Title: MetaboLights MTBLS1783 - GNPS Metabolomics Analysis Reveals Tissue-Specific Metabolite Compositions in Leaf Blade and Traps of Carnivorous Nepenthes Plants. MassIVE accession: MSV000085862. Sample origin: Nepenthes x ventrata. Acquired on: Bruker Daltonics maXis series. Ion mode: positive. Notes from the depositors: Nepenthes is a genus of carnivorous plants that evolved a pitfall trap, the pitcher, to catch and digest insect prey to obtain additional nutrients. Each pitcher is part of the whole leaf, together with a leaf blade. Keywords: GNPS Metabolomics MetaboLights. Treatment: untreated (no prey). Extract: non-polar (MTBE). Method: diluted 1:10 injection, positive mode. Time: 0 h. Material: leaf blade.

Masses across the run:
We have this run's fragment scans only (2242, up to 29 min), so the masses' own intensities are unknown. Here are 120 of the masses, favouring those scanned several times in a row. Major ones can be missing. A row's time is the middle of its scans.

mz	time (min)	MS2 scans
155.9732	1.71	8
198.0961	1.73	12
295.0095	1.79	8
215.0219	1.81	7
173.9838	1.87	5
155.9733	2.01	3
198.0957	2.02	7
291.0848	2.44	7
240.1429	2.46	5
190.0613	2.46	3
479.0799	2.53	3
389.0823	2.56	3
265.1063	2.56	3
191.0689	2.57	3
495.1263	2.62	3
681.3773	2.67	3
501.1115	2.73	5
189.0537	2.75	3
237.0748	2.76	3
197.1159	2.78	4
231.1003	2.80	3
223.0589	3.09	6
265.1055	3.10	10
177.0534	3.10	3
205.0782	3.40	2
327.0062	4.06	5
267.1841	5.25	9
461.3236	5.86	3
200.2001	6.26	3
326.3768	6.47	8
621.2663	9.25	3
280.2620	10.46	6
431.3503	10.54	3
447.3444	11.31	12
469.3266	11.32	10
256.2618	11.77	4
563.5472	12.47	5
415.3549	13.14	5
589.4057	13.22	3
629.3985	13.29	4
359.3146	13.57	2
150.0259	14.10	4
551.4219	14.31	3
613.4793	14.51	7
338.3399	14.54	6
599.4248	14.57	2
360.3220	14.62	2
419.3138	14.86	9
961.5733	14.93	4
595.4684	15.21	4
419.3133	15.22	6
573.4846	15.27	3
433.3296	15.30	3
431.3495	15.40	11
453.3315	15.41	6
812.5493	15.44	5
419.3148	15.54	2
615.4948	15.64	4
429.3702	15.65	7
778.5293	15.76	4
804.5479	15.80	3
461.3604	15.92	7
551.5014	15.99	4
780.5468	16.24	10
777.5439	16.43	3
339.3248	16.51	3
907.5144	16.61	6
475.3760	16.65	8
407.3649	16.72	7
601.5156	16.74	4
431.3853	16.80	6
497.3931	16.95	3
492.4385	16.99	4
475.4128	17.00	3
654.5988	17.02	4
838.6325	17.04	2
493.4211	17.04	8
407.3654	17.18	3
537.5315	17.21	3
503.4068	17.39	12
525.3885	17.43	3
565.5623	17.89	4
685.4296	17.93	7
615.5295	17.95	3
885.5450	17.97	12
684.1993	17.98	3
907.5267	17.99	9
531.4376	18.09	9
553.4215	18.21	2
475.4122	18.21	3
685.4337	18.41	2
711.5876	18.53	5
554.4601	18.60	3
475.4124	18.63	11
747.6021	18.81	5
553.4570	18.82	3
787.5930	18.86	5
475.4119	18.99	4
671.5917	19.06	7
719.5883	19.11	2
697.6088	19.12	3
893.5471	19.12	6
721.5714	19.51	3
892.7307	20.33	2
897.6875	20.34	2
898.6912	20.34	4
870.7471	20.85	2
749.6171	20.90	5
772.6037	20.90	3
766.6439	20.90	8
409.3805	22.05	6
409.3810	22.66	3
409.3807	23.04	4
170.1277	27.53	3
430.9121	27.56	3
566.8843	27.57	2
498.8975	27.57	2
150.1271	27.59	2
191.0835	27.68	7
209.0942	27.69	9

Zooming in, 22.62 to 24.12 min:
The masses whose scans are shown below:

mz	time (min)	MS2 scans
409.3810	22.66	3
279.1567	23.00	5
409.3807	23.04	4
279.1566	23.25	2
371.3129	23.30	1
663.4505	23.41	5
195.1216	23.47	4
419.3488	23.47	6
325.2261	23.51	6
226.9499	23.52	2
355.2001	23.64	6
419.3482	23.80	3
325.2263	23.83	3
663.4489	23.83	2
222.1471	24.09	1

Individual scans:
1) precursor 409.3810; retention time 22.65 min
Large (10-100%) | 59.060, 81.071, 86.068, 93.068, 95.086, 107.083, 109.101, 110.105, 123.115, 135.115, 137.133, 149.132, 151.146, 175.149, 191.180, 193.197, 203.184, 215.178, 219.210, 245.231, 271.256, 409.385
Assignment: Composition C30H49+; not identified further. Confidence 0.92.
Peak formulas, by exact mass: 81.071 C6H9+; 95.086 C7H11+; 109.101 C8H13+; 137.133 C10H17+; 149.132 C11H17+; 175.149 C13H19+; 191.180 C14H23+; 219.210 C16H27+; 409.385 C30H49+ (precursor)

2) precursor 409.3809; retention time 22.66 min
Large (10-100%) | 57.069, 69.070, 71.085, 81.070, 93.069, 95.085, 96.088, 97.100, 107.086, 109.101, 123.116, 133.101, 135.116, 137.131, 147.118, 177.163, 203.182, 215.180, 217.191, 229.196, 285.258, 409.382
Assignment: Composition C30H49+; not identified further. Confidence 0.98.
Peak formulas, by exact mass: 57.069 C4H9+; 69.070 C5H9+; 71.085 C5H11+; 81.070 C6H9+; 93.069 C7H9+; 95.085 C7H11+; 97.100 C7H13+; 107.086 C8H11+; 109.101 C8H13+; 123.116 C9H15+; 133.101 C10H13+; 135.116 C10H15+; 137.131 C10H17+; 177.163 C13H21+; 215.180 C16H23+; 229.196 C17H25+; 285.258 C21H33+; 409.382 C30H49+ (precursor)
Structure candidates for C30H50O [M+H-H2O]+, most likely first: Citrostadienol, CC=C(CCC(C)C1CCC2C3=CCC4C(C)C(O)CCC4(C)C3CCC21C)C(C)C (0.07); C=C(C(C)C)C(CC)CC(C)C1CCC2C3CC=C4CC(O)CCC4(C)C3CCC12C (0.05); other (0.88)

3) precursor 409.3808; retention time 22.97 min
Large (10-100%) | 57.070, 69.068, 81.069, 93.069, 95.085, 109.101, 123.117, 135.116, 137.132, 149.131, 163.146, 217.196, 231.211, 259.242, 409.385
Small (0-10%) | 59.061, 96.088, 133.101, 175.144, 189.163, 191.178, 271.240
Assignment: Composition C30H49+; not identified further. Confidence 1.00.
Peak formulas, by exact mass: 57.070 C4H9+; 81.069 C6H9+; 93.069 C7H9+; 95.085 C7H11+; 109.101 C8H13+; 123.117 C9H15+; 133.101 C10H13+; 137.132 C10H17+; 189.163 C14H21+; 231.211 C17H27+; 259.242 C19H31+; 409.385 C30H49+ (precursor)

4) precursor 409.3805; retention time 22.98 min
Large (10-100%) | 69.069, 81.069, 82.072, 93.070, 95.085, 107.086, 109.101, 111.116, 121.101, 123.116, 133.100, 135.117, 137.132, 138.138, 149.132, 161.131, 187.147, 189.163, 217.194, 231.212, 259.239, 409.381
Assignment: Composition C30H49+; not identified further. Confidence 1.00.
Peak formulas, by exact mass: 69.069 C5H9+; 93.070 C7H9+; 95.085 C7H11+; 107.086 C8H11+; 109.101 C8H13+; 111.116 C8H15+; 121.101 C9H13+; 123.116 C9H15+; 135.117 C10H15+; 137.132 C10H17+; 149.132 C11H17+; 189.163 C14H21+; 217.194 C16H25+; 409.381 C30H49+ (precursor)

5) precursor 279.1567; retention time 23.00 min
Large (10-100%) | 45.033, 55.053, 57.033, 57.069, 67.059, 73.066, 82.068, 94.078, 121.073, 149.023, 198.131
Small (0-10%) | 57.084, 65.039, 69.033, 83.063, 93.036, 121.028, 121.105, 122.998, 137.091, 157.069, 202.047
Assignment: Ion C16H23O4+, likely [M+H]+ of C16H22O4; structure open. Confidence 0.90.
Peak formulas, by exact mass: 45.033 C2H5O+; 55.053 C4H7+; 57.033 C3H5O+; 65.039 C5H5+; 69.033 C4H5O+; 73.066 C4H9O+; 121.028 C7H5O2+; 149.023 C8H5O3+
Structure candidates for C16H22O4 [M+H]+, most likely first: Dibutyl phthalate, CCCCOC(=O)c1ccccc1C(=O)OCCCC (0.26); Diisobutyl phthalate, CC(C)COC(=O)c1ccccc1C(=O)OCC(C)C (0.07); Octyl hydrogen phthalate, CCCCCCCCOC(=O)c1ccccc1C(=O)O (0.05); Butyl isobutyl phthalate, CCCCOC(=O)c1ccccc1C(=O)OCC(C)C (0.05); other (0.57)

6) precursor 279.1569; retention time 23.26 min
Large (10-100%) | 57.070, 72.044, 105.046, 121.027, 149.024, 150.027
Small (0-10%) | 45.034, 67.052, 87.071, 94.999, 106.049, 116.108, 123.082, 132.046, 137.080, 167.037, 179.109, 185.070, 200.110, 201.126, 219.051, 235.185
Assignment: Ion C16H23O4+, likely [M+H]+ of C16H22O4; structure open. Confidence 0.92.
Peak formulas, by exact mass: 45.034 C2H5O+; 57.070 C4H9+; 121.027 C7H5O2+; 137.080 C5H13O4+; 149.024 C8H5O3+; 201.126 C14H17O+ loss of C2H6O3
Structure candidates for C16H22O4 [M+H]+, most likely first: Diisobutyl phthalate, CC(C)COC(=O)c1ccccc1C(=O)OCC(C)C (0.26); Dibutyl phthalate, CCCCOC(=O)c1ccccc1C(=O)OCCCC (0.04); other (0.70)

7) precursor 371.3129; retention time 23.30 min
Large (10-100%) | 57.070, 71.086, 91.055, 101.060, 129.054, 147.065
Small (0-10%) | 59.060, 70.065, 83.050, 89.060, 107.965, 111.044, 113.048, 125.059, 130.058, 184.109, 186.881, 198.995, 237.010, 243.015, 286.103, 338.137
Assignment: Composition C22H43O4+; not identified further. Confidence 1.00.
Peak formulas, by exact mass: 57.070 C4H9+; 71.086 C5H11+; 83.050 C5H7O+; 91.055 C7H7+; 101.060 C5H9O2+; 111.044 C6H7O2+; 125.059 C7H9O2+; 129.054 C6H9O3+; 147.065 C6H11O4+

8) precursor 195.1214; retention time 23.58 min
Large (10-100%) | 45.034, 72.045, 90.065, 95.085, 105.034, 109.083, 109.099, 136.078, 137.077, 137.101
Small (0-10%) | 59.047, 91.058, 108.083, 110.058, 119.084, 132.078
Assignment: Tentative composition C8H19O5+. Confidence 0.76.
Peak formulas, by exact mass: 45.034 C2H5O+; 95.085 C7H11+

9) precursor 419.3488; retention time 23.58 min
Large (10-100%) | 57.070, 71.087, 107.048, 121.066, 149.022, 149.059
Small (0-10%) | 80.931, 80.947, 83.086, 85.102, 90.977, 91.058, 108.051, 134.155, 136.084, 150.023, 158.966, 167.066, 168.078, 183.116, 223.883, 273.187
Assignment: Ion C27H47O3+, likely [M+H]+ of C27H46O3; structure open. A better scan would help confirm this. Confidence 0.92.
Peak formulas, by exact mass: 57.070 C4H9+; 83.086 C6H11+; 85.102 C6H13+; 107.048 C7H7O+; 149.059 C9H9O2+; 183.116 C14H15+
Structure candidates for C27H46O3 [M+H]+, most likely first: octadecyl 3-(4-hydroxyphenyl)propanoate, CCCCCCCCCCCCCCCCCCOC(=O)CCc1ccc(O)cc1 (0.30); 3-(4-octadecoxyphenyl)propanoic acid, CCCCCCCCCCCCCCCCCCOc1ccc(CCC(=O)O)cc1 (0.03); other (0.67)

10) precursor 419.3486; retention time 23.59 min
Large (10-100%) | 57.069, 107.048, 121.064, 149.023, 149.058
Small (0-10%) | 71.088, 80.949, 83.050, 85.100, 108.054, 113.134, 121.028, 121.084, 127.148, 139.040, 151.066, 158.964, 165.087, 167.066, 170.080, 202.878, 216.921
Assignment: Ion C27H47O3+, likely [M+H]+ of C27H46O3; structure open. A better scan would help confirm this. Confidence 0.92.
Peak formulas, by exact mass: 57.069 C4H9+; 83.050 C5H7O+; 85.100 C6H13+; 107.048 C7H7O+; 121.064 C8H9O+; 127.148 C9H19+
Structure candidates for C27H46O3 [M+H]+, most likely first: octadecyl 3-(4-hydroxyphenyl)propanoate, CCCCCCCCCCCCCCCCCCOC(=O)CCc1ccc(O)cc1 (0.30); 3-(4-octadecoxyphenyl)propanoic acid, CCCCCCCCCCCCCCCCCCOc1ccc(CCC(=O)O)cc1 (0.03); other (0.67)

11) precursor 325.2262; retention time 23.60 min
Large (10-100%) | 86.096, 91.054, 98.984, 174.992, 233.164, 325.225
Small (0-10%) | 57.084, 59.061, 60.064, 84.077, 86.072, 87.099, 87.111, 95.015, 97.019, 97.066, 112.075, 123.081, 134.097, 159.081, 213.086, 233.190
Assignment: [M]+ of C21H29N2O, probably Denatonium, CC[N+](CC)(CC(=O)Nc1c(C)cccc1C)Cc1ccccc1. Confidence 0.86. Likely class: Carboxylic acids and derivatives.
Peak formulas, by exact mass: 86.096 C5H12N+; 91.054 C7H7+ benzyl/tropylium; 123.081 C8H11O+; 159.081 C11H11O+; 233.164 C14H21N2O+ loss of C7H8; 325.225 C21H29N2O+ (precursor)
Structure candidates for C21H29N2O [M]+, most likely first: Denatonium, CC[N+](CC)(CC(=O)Nc1c(C)cccc1C)Cc1ccccc1 (0.86); other (0.14)

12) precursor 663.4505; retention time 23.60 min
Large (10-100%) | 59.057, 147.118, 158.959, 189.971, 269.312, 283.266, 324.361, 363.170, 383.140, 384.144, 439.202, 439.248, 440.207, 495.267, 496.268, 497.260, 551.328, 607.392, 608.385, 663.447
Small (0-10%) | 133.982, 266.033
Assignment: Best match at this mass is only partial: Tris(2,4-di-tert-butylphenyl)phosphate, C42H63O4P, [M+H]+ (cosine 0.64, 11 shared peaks). Neutral losses: C4H8 to 607.392.

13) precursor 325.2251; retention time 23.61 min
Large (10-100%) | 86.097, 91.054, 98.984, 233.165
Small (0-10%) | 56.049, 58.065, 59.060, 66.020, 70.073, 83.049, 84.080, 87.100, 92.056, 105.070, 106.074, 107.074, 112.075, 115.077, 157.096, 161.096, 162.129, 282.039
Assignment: [M]+ of C21H29N2O, probably Denatonium, CC[N+](CC)(CC(=O)Nc1c(C)cccc1C)Cc1ccccc1. Confidence 0.86. Likely class: Carboxylic acids and derivatives.
Peak formulas, by exact mass: 56.049 C3H6N+; 58.065 C3H8N+; 59.060 C2H7N2+; 83.049 C5H7O+; 84.080 C5H10N+; 86.097 C5H12N+; 91.054 C7H7+ benzyl/tropylium; 105.070 C8H9+; 112.075 C6H10NO+; 161.096 C11H13O+; 233.165 C14H21N2O+ loss of C7H8
Structure candidates for C21H29N2O [M]+, most likely first: Denatonium, CC[N+](CC)(CC(=O)Nc1c(C)cccc1C)Cc1ccccc1 (0.86); other (0.14)

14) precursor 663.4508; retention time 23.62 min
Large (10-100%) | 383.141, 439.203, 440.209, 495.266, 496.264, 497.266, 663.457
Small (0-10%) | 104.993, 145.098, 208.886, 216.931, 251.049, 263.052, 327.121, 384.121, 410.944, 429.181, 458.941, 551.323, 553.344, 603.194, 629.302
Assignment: [M+H]+ of C42H63O4P; a weak lead is Tris(2,4-di-tert-butylphenyl)phosphate, CC(C)(C)c1ccc(OP(=O)(Oc2ccc(C(C)(C)C)cc2C(C)(C)C)Oc2ccc(C(C)(C)C)cc2C(C)(C)C)c(C(C)(C)C)c1 or something close to it. A better scan would help confirm this. Confidence 0.54.
Peak formulas, by exact mass: 383.141 C22H24O4P+; 439.203 C26H32O4P+; 495.266 C30H40O4P+; 553.344 C34H50O4P+; 663.457 C42H64O4P+ (precursor)
Structure candidates for C42H63O4P [M+H]+, most likely first: Tris(2,4-di-tert-butylphenyl)phosphate, CC(C)(C)c1ccc(OP(=O)(Oc2ccc(C(C)(C)C)cc2C(C)(C)C)Oc2ccc(C(C)(C)C)cc2C(C)(C)C)c(C(C)(C)C)c1 (0.19); tris(2,6-ditert-butylphenyl) phosphate, CC(C)(C)c1cccc(C(C)(C)C)c1OP(=O)(Oc1c(C(C)(C)C)cccc1C(C)(C)C)Oc1c(C(C)(C)C)cccc1C(C)(C)C (0.03); other (0.78)

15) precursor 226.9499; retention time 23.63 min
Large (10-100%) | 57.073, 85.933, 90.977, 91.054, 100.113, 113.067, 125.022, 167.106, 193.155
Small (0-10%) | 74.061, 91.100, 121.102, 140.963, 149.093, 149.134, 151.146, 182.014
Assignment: No annotation.

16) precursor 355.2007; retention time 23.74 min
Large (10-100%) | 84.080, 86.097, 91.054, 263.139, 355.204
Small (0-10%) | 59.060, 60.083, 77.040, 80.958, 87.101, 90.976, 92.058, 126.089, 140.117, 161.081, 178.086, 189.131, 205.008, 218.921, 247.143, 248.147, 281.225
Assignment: Ranked ion formulas (unconfirmed): C21H27N2O3+ 0.15. Fragments with one fitting formula: 91.054 C7H7+, 86.097 C5H12N+, 84.080 C5H10N+, 59.060 C2H7N2+. Possible markers: 91.054 (benzyl or tropylium), 86.097 (leucine or isoleucine immonium), 84.080 (lysine or pipecolate immonium).

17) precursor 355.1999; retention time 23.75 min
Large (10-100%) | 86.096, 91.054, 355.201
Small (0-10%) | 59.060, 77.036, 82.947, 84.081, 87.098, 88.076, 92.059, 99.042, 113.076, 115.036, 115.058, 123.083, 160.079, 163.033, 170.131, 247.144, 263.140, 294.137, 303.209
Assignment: Ranked ion formulas (unconfirmed): C21H27N2O3+ 0.69. Top candidate: [M+H]+ of C21H26N2O3. Assuming C21H27N2O3+: fragments: 263.140 C14H19N2O3+, 247.144 C14H19N2O2+, 91.054 C7H7+, 88.076 C4H10NO+, 86.096 C5H12N+, 84.081 C5H10N+, 59.060 C2H7N2+.

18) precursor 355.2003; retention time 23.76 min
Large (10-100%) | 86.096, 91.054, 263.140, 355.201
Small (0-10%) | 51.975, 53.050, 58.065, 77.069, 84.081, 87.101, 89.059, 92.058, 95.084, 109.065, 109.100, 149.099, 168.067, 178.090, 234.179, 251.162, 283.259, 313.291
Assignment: Fragments with one fitting formula: 91.054 C7H7+, 86.096 C5H12N+, 84.081 C5H10N+, 58.065 C3H8N+. Possible markers: 91.054 (benzyl or tropylium), 86.096 (leucine or isoleucine immonium).

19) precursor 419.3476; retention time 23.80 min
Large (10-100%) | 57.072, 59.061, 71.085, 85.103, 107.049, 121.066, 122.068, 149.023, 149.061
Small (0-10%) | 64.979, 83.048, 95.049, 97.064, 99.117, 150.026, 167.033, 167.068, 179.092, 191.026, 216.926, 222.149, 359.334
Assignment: Ion C27H47O3+, likely [M+H]+ of C27H46O3; structure open. A better scan would help confirm this. Confidence 0.90.
Peak formulas, by exact mass: 71.085 C5H11+; 83.048 C5H7O+; 95.049 C6H7O+; 97.064 C6H9O+; 99.117 C7H15+; 107.049 C7H7O+; 149.061 C9H9O2+
Structure candidates for C27H46O3 [M+H]+, most likely first: octadecyl 3-(4-hydroxyphenyl)propanoate, CCCCCCCCCCCCCCCCCCOC(=O)CCc1ccc(O)cc1 (0.30); 3-(4-octadecoxyphenyl)propanoic acid, CCCCCCCCCCCCCCCCCCOc1ccc(CCC(=O)O)cc1 (0.03); other (0.67)

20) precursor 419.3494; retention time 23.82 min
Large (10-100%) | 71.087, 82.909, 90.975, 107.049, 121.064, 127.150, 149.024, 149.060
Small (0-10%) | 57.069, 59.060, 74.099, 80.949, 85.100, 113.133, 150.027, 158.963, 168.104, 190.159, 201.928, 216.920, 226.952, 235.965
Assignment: Ion C27H47O3+, likely [M+H]+ of C27H46O3; structure open. A better scan would help confirm this. Confidence 0.92.
Peak formulas, by exact mass: 57.069 C4H9+; 85.100 C6H13+; 107.049 C7H7O+; 113.133 C8H17+; 149.060 C9H9O2+
Structure candidates for C27H46O3 [M+H]+, most likely first: octadecyl 3-(4-hydroxyphenyl)propanoate, CCCCCCCCCCCCCCCCCCOC(=O)CCc1ccc(O)cc1 (0.30); 3-(4-octadecoxyphenyl)propanoic acid, CCCCCCCCCCCCCCCCCCOc1ccc(CCC(=O)O)cc1 (0.03); other (0.67)

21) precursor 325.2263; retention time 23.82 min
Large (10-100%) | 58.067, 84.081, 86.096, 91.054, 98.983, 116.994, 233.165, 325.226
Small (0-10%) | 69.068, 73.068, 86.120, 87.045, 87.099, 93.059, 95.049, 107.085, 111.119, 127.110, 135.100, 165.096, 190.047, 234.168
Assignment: [M]+ of C21H29N2O, probably Denatonium, CC[N+](CC)(CC(=O)Nc1c(C)cccc1C)Cc1ccccc1. Confidence 0.86. Likely class: Carboxylic acids and derivatives.
Peak formulas, by exact mass: 84.081 C5H10N+; 86.096 C5H12N+; 91.054 C7H7+ benzyl/tropylium; 95.049 C6H7O+; 107.085 C8H11+; 233.165 C14H21N2O+ loss of C7H8; 325.226 C21H29N2O+ (precursor)
Structure candidates for C21H29N2O [M]+, most likely first: Denatonium, CC[N+](CC)(CC(=O)Nc1c(C)cccc1C)Cc1ccccc1 (0.86); other (0.14)

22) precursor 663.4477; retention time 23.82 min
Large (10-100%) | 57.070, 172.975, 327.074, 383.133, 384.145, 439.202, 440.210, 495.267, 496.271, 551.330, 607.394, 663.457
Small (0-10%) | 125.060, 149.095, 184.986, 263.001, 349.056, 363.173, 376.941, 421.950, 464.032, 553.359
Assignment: [M+H]+ of C42H63O4P; a weak lead is Tris(2,4-di-tert-butylphenyl)phosphate, CC(C)(C)c1ccc(OP(=O)(Oc2ccc(C(C)(C)C)cc2C(C)(C)C)Oc2ccc(C(C)(C)C)cc2C(C)(C)C)c(C(C)(C)C)c1 or something close to it. Confidence 0.58.
Peak formulas, by exact mass: 57.070 C4H9+; 439.202 C26H32O4P+; 440.210 C26H33O4P+•; 495.267 C30H40O4P+; 551.330 C34H48O4P+; 663.457 C42H64O4P+ (precursor)
Structure candidates for C42H63O4P [M+H]+, most likely first: Tris(2,4-di-tert-butylphenyl)phosphate, CC(C)(C)c1ccc(OP(=O)(Oc2ccc(C(C)(C)C)cc2C(C)(C)C)Oc2ccc(C(C)(C)C)cc2C(C)(C)C)c(C(C)(C)C)c1 (0.22); other (0.78)

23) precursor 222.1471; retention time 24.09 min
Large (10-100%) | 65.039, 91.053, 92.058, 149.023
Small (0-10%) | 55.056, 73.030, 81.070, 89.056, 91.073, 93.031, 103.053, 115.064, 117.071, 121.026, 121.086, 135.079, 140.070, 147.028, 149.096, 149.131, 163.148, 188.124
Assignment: Tentative composition C13H20NO2+. Confidence 0.81.
Peak formulas, by exact mass: 65.039 C5H5+; 81.070 C6H9+; 91.053 C7H7+; 149.096 C10H13O+ loss of C3H7NO; 163.148 C12H19+ loss of CHNO2

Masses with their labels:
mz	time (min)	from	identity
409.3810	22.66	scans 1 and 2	C30H49+
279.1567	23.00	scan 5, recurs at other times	probably C16H22O4 [M+H]+ (perhaps background, or a peak's tail)
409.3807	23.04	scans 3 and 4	C30H49+
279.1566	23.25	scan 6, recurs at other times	probably C16H22O4 [M+H]+ (perhaps background, or a peak's tail)
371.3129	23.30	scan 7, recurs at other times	C22H43O4+ (perhaps background, or a peak's tail)
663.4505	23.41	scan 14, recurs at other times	tentatively Tris(2,4-di-tert-butylphenyl)phosphate or an isomer, C42H63O4P [M+H]+, usually a lab contaminant (perhaps background, or a peak's tail)
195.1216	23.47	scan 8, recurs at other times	tentatively C8H19O5+ (perhaps background, or a peak's tail)
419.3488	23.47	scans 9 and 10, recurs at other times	probably C27H46O3 [M+H]+ (perhaps background, or a peak's tail)
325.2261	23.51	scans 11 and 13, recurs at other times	likely Denatonium, C21H29N2O [M]+, usually a lab contaminant (perhaps background, or a peak's tail)
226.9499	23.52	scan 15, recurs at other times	unknown (perhaps background, or a peak's tail)
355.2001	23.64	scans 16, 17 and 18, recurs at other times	unknown (perhaps background, or a peak's tail)
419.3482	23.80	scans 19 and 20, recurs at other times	probably C27H46O3 [M+H]+ (perhaps background, or a peak's tail)
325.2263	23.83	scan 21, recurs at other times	likely Denatonium, C21H29N2O [M]+, usually a lab contaminant (perhaps background, or a peak's tail)
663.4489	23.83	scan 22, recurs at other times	tentatively Tris(2,4-di-tert-butylphenyl)phosphate or an isomer, C42H63O4P [M+H]+, usually a lab contaminant (perhaps background, or a peak's tail)
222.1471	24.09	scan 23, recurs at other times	tentatively C13H20NO2+ (perhaps background, or a peak's tail)